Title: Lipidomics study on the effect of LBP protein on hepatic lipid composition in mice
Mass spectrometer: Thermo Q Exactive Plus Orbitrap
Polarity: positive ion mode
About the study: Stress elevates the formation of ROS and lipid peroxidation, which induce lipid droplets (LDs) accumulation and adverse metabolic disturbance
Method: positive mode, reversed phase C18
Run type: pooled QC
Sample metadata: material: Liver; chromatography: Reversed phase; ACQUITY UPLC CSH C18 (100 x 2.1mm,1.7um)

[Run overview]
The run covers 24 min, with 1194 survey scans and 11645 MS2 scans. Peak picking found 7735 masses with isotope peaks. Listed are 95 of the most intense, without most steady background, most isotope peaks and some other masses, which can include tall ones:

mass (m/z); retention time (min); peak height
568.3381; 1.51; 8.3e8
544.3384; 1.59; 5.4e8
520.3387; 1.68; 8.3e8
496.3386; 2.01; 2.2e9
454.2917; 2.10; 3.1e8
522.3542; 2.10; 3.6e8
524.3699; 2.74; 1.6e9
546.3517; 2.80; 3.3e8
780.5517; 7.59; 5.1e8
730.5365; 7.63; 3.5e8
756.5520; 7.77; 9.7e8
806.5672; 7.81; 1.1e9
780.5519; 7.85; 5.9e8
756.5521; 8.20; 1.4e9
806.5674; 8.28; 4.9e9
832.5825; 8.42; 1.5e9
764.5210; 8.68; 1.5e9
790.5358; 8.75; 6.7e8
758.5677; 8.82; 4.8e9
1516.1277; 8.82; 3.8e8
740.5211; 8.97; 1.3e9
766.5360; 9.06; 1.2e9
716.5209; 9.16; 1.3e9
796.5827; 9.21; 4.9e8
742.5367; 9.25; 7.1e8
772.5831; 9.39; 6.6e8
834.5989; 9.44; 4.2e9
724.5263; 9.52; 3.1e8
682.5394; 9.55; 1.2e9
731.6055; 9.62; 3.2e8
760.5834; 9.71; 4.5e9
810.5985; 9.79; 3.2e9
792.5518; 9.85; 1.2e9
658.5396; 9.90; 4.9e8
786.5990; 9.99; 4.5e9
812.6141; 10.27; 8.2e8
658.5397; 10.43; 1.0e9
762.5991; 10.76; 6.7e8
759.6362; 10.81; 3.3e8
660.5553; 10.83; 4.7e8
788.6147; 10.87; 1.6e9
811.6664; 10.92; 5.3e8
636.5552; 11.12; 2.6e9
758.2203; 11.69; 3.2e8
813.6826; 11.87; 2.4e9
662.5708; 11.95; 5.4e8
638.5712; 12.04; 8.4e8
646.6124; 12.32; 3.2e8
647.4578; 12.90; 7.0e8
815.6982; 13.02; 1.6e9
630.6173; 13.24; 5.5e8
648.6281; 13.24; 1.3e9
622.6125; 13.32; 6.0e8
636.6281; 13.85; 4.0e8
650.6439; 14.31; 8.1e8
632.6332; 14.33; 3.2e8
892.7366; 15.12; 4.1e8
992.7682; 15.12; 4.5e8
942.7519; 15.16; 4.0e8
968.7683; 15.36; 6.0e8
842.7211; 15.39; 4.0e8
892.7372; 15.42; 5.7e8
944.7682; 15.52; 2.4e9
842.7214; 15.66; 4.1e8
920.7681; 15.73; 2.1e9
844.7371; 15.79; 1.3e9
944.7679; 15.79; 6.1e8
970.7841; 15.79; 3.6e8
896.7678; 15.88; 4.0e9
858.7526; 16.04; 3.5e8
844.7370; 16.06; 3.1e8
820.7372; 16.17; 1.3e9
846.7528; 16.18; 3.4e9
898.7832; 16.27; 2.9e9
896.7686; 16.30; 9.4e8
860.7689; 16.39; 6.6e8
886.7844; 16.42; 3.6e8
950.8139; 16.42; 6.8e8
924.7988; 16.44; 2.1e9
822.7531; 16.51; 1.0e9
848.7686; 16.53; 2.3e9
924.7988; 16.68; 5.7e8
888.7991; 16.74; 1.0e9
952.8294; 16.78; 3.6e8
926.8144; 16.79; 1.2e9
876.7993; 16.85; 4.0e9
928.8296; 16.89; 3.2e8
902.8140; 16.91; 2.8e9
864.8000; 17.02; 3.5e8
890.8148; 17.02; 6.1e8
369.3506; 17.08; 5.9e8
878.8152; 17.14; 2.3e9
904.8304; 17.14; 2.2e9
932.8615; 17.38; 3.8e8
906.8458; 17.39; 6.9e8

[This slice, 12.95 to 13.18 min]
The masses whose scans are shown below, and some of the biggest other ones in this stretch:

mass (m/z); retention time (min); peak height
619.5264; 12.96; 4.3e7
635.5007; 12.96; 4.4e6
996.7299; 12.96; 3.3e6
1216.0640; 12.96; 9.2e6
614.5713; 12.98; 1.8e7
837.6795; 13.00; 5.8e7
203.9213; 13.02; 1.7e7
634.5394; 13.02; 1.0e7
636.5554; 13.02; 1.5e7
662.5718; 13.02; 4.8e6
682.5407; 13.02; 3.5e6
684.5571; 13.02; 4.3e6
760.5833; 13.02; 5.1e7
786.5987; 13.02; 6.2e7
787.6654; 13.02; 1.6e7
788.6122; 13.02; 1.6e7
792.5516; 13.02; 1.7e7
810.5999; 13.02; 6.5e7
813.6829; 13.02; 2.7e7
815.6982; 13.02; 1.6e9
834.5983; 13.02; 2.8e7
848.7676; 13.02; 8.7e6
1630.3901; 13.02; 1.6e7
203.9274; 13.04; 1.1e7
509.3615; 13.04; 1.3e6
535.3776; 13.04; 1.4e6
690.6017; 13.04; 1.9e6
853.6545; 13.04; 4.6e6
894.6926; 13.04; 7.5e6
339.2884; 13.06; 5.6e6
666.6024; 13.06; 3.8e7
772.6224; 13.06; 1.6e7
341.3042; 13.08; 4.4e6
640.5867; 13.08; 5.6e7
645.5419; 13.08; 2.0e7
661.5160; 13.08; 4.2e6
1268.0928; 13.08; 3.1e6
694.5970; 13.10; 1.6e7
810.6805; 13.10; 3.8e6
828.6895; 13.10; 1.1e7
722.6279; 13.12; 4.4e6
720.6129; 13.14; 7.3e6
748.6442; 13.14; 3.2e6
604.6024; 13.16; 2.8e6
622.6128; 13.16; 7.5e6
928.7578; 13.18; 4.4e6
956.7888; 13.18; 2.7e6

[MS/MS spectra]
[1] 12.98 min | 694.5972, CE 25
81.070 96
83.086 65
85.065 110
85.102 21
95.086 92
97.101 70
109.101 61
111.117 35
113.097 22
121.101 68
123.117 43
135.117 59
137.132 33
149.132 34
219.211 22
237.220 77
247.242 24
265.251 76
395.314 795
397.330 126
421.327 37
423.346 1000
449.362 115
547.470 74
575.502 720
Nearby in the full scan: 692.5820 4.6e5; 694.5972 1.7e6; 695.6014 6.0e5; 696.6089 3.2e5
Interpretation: Level 3: TG 39:2 | C42H76O6 | [M+NH4]+.
Peak formulas, by exact mass:
- 81.070 C6H9+
- 83.086 C6H11+
- 85.065 C5H9O+
- 95.086 C7H11+
- 97.101 C7H13+
- 109.101 C8H13+
- 121.101 C9H13+
- 123.117 C9H15+
- 135.117 C10H15+
- 397.330 C24H45O4+
- 423.346 C26H47O4+
- 449.362 C28H49O4+
- 575.502 C37H67O4+

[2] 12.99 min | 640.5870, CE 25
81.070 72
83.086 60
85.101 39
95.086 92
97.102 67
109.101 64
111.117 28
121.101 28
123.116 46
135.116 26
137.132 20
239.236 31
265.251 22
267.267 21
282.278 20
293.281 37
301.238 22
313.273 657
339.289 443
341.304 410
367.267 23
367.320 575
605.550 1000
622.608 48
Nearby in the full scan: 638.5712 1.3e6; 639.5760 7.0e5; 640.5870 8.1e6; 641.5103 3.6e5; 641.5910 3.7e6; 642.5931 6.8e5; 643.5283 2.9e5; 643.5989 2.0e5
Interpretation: Fragments are those of a diacylglycerol. Mass fits DG 36:1, C39H74O5, as [M+NH4]+.
Peak formulas, by exact mass:
- 81.070 C6H9+
- 83.086 C6H11+
- 95.086 C7H11+
- 97.102 C7H13+
- 109.101 C8H13+
- 123.116 C9H15+
- 313.273 C19H37O3+
- 339.289 C21H39O3+
- 367.320 C23H43O3+
- 605.550 C39H73O4+ loss of H2O + NH3

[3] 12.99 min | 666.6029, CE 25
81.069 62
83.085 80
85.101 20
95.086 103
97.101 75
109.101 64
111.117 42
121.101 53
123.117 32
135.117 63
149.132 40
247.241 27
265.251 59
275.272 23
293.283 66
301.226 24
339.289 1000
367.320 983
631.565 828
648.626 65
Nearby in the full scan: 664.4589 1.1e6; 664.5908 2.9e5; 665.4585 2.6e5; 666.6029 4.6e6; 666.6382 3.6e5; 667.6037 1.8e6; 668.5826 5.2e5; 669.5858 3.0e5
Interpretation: DG 18:1_20:1, C41H76O5, [M+NH4]+; diacylglycerol by its class-specific fragments. Double-bond positions are not determined.
Peak formulas, by exact mass:
- 81.069 C6H9+
- 83.085 C6H11+
- 95.086 C7H11+
- 97.101 C7H13+
- 109.101 C8H13+
- 111.117 C8H15+
- 121.101 C9H13+
- 135.117 C10H15+
- 149.132 C11H17+
- 339.289 C21H39O3+
- 367.320 C23H43O3+
- 631.565 C41H75O4+ loss of H2O + NH3

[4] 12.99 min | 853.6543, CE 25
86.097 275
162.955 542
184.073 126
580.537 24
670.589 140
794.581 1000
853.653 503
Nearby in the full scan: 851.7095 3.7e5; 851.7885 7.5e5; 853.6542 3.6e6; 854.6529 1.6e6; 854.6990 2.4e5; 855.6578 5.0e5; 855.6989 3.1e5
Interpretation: Likely the lipid SM 42:1;O2 (C47H95N2O6P, [M+K]+). Another ion of the same compound would help confirm this. (p = 0.75).
Peak formulas, by exact mass:
- 86.097 C5H12N+
- 162.955 C2H5KO4P+
- 794.581 C44H86KNO6P+ loss of C3H9N
- 853.653 C47H95KN2O6P+ (precursor)

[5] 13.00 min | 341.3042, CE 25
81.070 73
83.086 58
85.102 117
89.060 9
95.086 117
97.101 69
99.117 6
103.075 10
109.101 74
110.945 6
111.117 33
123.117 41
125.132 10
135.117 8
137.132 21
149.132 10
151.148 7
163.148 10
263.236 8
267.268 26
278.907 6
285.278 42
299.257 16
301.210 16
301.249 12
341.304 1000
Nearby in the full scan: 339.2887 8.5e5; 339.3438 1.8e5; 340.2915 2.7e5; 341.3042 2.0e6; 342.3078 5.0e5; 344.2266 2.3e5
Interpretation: Composition C21H41O3+; not identified further. (p = 1.00). Likely class: Glycerolipids. Possibly formed in the source.
Peak formulas, by exact mass:
- 81.070 C6H9+
- 83.086 C6H11+
- 85.102 C6H13+
- 95.086 C7H11+
- 97.101 C7H13+
- 99.117 C7H15+
- 103.075 C5H11O2+
- 109.101 C8H13+
- 111.117 C8H15+
- 123.117 C9H15+
- 125.132 C9H17+
- 135.117 C10H15+
- 137.132 C10H17+
- 149.132 C11H17+
- 151.148 C11H19+
- 163.148 C12H19+
- 267.268 C18H35O+ loss of C3H6O2
- 285.278 C18H37O2+ loss of C3H4O
- 341.304 C21H41O3+ (precursor)

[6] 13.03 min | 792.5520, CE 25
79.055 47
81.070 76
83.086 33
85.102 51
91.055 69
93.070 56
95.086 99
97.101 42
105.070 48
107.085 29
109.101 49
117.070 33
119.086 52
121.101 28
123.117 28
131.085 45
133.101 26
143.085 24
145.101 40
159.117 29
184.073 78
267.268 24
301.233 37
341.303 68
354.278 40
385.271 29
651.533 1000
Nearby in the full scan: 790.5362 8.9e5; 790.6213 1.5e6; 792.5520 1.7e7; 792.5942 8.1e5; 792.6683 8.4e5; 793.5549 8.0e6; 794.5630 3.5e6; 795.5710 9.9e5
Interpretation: Composition C45H79NO8P+; not identified further.

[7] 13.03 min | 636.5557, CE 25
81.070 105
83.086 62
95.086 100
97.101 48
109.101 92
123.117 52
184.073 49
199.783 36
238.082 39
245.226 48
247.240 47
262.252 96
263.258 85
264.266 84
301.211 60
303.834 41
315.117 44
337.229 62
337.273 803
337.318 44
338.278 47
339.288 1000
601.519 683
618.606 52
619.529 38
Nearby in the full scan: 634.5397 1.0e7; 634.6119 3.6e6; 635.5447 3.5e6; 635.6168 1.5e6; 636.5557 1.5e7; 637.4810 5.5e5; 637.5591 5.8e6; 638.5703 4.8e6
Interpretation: DG 18:1_18:2, C39H70O5, [M+NH4]+; diacylglycerol by its class-specific fragments.
Peak formulas, by exact mass:
- 81.070 C6H9+
- 83.086 C6H11+
- 95.086 C7H11+
- 97.101 C7H13+
- 109.101 C8H13+
- 123.117 C9H15+
- 245.226 C18H29+
- 337.273 C21H37O3+
- 601.519 C39H69O4+ loss of H2O + NH3

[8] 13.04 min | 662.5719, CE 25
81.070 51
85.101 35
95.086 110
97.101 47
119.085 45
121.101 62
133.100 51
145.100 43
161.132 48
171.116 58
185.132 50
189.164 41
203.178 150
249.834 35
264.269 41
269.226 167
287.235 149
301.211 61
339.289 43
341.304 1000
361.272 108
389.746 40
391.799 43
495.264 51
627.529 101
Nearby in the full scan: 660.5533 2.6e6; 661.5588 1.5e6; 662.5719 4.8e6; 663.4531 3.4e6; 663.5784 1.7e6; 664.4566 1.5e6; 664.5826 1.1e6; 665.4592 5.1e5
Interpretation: Fragments with one fitting formula: 121.101 C9H13+, 95.086 C7H11+, 81.070 C6H9+.

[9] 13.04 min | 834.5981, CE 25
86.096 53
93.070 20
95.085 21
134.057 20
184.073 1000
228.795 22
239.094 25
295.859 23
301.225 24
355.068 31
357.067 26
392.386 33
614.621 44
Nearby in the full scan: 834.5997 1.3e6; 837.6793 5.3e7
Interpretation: Level 3: PC 40:6 | C48H84NO8P | [M+H]+.
Peak formulas, by exact mass:
- 86.096 C5H12N+
- 184.073 C5H15NO4P+

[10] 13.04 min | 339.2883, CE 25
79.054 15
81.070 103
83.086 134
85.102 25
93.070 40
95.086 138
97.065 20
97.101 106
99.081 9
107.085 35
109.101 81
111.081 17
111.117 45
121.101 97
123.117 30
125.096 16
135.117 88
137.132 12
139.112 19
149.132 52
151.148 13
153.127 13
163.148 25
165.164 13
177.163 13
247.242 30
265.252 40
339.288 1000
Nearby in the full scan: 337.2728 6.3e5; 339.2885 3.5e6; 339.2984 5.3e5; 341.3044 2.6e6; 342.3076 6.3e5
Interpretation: Composition C21H39O3+; not identified further. (p = 1.00). Likely class: Glycerolipids. Possibly formed in the source.
Peak formulas, by exact mass:
- 79.054 C6H7+
- 81.070 C6H9+
- 83.086 C6H11+
- 85.102 C6H13+
- 93.070 C7H9+
- 95.086 C7H11+
- 97.065 C6H9O+
- 97.101 C7H13+
- 99.081 C6H11O+
- 107.085 C8H11+
- 109.101 C8H13+
- 111.081 C7H11O+
- 111.117 C8H15+
- 121.101 C9H13+
- 123.117 C9H15+
- 125.096 C8H13O+
- 135.117 C10H15+
- 137.132 C10H17+
- 139.112 C9H15O+
- 149.132 C11H17+
- 151.148 C11H19+
- 153.127 C10H17O+
- 163.148 C12H19+
- 165.164 C12H21+
- 177.163 C13H21+
- 247.242 C18H31+ loss of C3H8O3
- 265.252 C18H33O+ loss of C3H6O2
- 339.288 C21H39O3+ (precursor)

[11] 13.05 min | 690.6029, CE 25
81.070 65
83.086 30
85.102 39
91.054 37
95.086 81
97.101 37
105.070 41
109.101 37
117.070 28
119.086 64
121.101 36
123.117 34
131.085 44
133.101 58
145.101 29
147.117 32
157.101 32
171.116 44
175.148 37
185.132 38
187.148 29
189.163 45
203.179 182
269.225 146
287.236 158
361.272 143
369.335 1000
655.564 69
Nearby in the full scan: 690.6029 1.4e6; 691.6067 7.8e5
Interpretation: DG 20:0_20:4, C43H76O5, [M+NH4]+; diacylglycerol by its class-specific fragments.
Peak formulas, by exact mass:
- 81.070 C6H9+
- 95.086 C7H11+
- 105.070 C8H9+
- 119.086 C9H11+
- 131.085 C10H11+
- 133.101 C10H13+
- 171.116 C13H15+
- 203.179 C15H23+
- 369.335 C23H45O3+
- 655.564 C43H75O4+ loss of H2O + NH3

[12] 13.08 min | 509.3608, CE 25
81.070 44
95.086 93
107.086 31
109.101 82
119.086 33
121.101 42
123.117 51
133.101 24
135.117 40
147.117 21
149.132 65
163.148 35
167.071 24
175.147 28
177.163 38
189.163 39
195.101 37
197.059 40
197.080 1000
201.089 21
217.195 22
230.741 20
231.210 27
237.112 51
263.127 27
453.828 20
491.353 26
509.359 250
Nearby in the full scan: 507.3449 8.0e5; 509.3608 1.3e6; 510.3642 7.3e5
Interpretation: Tentative composition C33H49O4+. (p = 0.59).
Peak formulas, by exact mass:
- 81.070 C6H9+
- 95.086 C7H11+
- 109.101 C8H13+
- 121.101 C9H13+
- 123.117 C9H15+
- 135.117 C10H15+
- 149.132 C11H17+
- 197.059 C13H9O2+
- 197.080 C10H13O4+
- 237.112 C13H17O4+
- 509.359 C33H49O4+ (precursor)

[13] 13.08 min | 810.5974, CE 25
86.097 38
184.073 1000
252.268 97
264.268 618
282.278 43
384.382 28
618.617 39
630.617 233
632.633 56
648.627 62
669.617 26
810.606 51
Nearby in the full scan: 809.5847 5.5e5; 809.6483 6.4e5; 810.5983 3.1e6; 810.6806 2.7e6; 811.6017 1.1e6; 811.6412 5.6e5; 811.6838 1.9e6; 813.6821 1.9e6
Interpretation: Level 3: PC 38:4 | C46H84NO8P | [M+H]+.
Peak formulas, by exact mass:
- 184.073 C5H15NO4P+
- 630.617 C42H80NO2+
- 632.633 C42H82NO2+
- 648.627 C42H82NO3+
- 810.606 C46H85NO8P+ (precursor)

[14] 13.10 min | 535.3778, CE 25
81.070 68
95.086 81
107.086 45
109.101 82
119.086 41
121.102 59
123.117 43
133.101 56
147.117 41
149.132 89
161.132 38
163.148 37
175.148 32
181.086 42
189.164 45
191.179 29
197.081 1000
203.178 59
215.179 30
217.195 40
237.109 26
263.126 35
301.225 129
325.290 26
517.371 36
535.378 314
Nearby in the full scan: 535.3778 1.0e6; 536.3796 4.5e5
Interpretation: Tentative composition C35H51O4+. (p = 0.69).
Peak formulas, by exact mass:
- 81.070 C6H9+
- 95.086 C7H11+
- 107.086 C8H11+
- 109.101 C8H13+
- 119.086 C9H11+
- 121.102 C9H13+
- 123.117 C9H15+
- 133.101 C10H13+
- 147.117 C11H15+
- 181.086 C10H13O3+
- 189.164 C14H21+
- 197.081 C10H13O4+
- 217.195 C16H25+
- 535.378 C35H51O4+ (precursor)

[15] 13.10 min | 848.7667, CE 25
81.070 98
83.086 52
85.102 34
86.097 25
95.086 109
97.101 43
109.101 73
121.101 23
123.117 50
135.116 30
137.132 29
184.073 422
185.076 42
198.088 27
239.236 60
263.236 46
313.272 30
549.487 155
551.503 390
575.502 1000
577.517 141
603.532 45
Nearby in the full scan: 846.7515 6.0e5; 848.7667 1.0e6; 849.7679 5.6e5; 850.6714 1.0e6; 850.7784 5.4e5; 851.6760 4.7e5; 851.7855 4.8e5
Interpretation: [M+NH4]+ of TG 50:2, C53H98O6 (rule-based lipid annotation).
Peak formulas, by exact mass:
- 81.070 C6H9+
- 83.086 C6H11+
- 95.086 C7H11+
- 97.101 C7H13+
- 109.101 C8H13+
- 123.117 C9H15+
- 549.487 C35H65O4+
- 551.503 C35H67O4+
- 575.502 C37H67O4+

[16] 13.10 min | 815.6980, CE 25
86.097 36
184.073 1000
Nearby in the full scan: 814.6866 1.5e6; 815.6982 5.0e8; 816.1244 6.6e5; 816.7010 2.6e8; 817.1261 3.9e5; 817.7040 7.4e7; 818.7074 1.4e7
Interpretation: Comes out with scan 4, and the two masses fit one molecule, C47H95N2O6P, as [M+K]+ there and [M+H]+ here. Lipid SM 42:1;O2 (C47H95N2O6P, [M+H]+); chains and positions are not fixed. (p = 0.92).
Peak formulas, by exact mass:
- 184.073 C5H15NO4P+

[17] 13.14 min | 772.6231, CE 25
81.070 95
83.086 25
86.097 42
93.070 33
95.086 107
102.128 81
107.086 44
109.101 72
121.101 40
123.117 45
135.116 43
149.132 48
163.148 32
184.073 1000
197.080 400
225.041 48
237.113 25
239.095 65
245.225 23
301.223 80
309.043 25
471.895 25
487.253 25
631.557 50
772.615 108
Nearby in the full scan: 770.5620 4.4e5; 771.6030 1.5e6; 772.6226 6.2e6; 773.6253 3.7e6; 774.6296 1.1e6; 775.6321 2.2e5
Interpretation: Level 3: PC O-36:2 | C44H86NO7P | [M+H]+.
Peak formulas, by exact mass:
- 81.070 C6H9+
- 86.097 C5H12N+
- 95.086 C7H11+
- 102.128 C6H16N+
- 107.086 C8H11+
- 109.101 C8H13+
- 123.117 C9H15+
- 135.116 C10H15+
- 149.132 C11H17+
- 184.073 C5H15NO4P+
- 197.080 C10H13O4+
- 772.615 C44H87NO7P+ (precursor)

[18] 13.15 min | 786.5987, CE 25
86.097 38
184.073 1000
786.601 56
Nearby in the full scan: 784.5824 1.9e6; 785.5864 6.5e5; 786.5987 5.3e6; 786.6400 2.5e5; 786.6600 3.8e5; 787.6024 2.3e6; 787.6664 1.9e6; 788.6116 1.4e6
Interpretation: Composition C44H85NO8P+; not identified further. (p = 1.00). Likely class: Glycerophospholipids.
Peak formulas, by exact mass:
- 184.073 C5H15NO4P+
- 786.601 C44H85NO8P+ (precursor)

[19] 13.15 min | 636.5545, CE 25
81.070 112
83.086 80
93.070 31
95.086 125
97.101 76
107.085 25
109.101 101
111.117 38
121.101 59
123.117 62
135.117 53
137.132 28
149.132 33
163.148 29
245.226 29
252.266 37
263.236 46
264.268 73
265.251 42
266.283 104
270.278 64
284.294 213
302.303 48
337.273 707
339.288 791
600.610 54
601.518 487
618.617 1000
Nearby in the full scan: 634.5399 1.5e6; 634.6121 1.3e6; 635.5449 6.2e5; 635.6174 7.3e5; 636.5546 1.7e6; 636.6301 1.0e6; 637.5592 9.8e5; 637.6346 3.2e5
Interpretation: Level 4: C39H74NO5+.
Peak formulas, by exact mass:
- 81.070 C6H9+
- 83.086 C6H11+
- 95.086 C7H11+
- 97.101 C7H13+
- 109.101 C8H13+
- 121.101 C9H13+
- 123.117 C9H15+
- 135.117 C10H15+
- 284.294 C18H38NO+
- 601.518 C39H69O4+ loss of H2O + NH3

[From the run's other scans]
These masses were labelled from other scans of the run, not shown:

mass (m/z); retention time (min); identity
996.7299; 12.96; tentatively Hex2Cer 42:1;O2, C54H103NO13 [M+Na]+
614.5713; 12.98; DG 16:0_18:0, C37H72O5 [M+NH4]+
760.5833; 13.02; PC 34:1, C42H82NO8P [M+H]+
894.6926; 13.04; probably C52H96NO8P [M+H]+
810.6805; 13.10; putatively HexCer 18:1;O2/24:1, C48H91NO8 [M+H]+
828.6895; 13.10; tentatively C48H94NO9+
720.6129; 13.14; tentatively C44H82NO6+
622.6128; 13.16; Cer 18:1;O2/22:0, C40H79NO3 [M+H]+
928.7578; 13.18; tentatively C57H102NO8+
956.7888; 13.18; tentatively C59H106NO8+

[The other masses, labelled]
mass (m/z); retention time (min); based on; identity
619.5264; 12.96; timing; probably [M+Na]+ of the molecule that gives 614.5713 (DG 16:0_18:0)
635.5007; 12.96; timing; probably [M+K]+ of the molecule that gives 614.5713 (DG 16:0_18:0)
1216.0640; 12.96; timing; probably [2M+Na]+ of the molecule that gives 614.5713 (DG 16:0_18:0)
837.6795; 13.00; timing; probably [M+Na]+ of the molecule that gives 815.6982 (SM 42:1;O2)
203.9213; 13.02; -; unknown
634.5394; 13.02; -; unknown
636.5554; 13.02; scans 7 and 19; DG 18:1_18:2, C39H70O5 [M+NH4]+
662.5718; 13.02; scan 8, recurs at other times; unknown (perhaps background, or a peak's tail)
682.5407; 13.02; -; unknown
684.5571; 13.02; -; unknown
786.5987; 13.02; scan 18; C44H85NO8P+
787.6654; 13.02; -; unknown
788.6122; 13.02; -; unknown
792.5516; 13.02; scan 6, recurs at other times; probably C45H79NO8P+ (perhaps background, or a peak's tail)
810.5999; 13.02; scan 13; PC 38:4, C46H84NO8P [M+H]+
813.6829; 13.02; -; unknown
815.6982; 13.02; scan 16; SM 42:1;O2, C47H95N2O6P [M+H]+
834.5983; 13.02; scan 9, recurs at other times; PC 40:6, C48H84NO8P [M+H]+ (perhaps background, or a peak's tail)
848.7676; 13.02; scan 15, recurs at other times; TG 50:2, C53H98O6 [M+NH4]+ (perhaps background, or a peak's tail)
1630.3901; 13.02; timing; probably [2M+H]+ of the molecule that gives 815.6982 (SM 42:1;O2)
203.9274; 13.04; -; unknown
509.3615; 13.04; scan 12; tentatively C33H49O4+
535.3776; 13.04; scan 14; tentatively C35H51O4+
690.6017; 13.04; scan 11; DG 20:0_20:4, C43H76O5 [M+NH4]+
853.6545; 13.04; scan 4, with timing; probably [M+K]+ of the molecule that gives 815.6982 (SM 42:1;O2)
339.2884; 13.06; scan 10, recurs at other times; C21H39O3+ (perhaps background, or a peak's tail)
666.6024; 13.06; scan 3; DG 18:1_20:1, C41H76O5 [M+NH4]+
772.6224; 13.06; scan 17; PC O-36:2, C44H86NO7P [M+H]+
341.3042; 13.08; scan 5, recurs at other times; C21H41O3+ (perhaps background, or a peak's tail)
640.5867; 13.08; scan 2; DG 36:1, C39H74O5 [M+NH4]+
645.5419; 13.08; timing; probably [M+Na]+ of the molecule that gives 640.5867 (DG 36:1)
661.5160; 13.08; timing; probably [M+K]+ of the molecule that gives 640.5867 (DG 36:1)
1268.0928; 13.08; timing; probably [2M+Na]+ of the molecule that gives 640.5867 (DG 36:1)
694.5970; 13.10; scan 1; TG 39:2, C42H76O6 [M+NH4]+
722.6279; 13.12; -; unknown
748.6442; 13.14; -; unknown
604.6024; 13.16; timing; probably [M+H-H2O]+ of the molecule that gives 622.6128 (Cer 18:1;O2/22:0)

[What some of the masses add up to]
- At 12.98 min, 4 masses probably come from one molecule, DG 16:0_18:0 (C37H72O5): 614.5713 [M+NH4]+, 619.5264 [M+Na]+, 635.5007 [M+K]+ and 1216.0640 [2M+Na]+.
- At 13.02 min, 4 masses probably come from one molecule, SM 42:1;O2 (C47H95N2O6P): 815.6982 [M+H]+, 837.6795 [M+Na]+, 853.6545 [M+K]+ and 1630.3901 [2M+H]+.
- At 13.08 min, 4 masses probably come from one molecule, DG 36:1 (C39H74O5): 640.5867 [M+NH4]+, 645.5419 [M+Na]+, 661.5160 [M+K]+ and 1268.0928 [2M+Na]+.
- At 13.16 min, 2 masses probably come from one molecule, Cer 18:1;O2/22:0 (C40H79NO3): 622.6128 [M+H]+ and 604.6024 [M+H-H2O]+.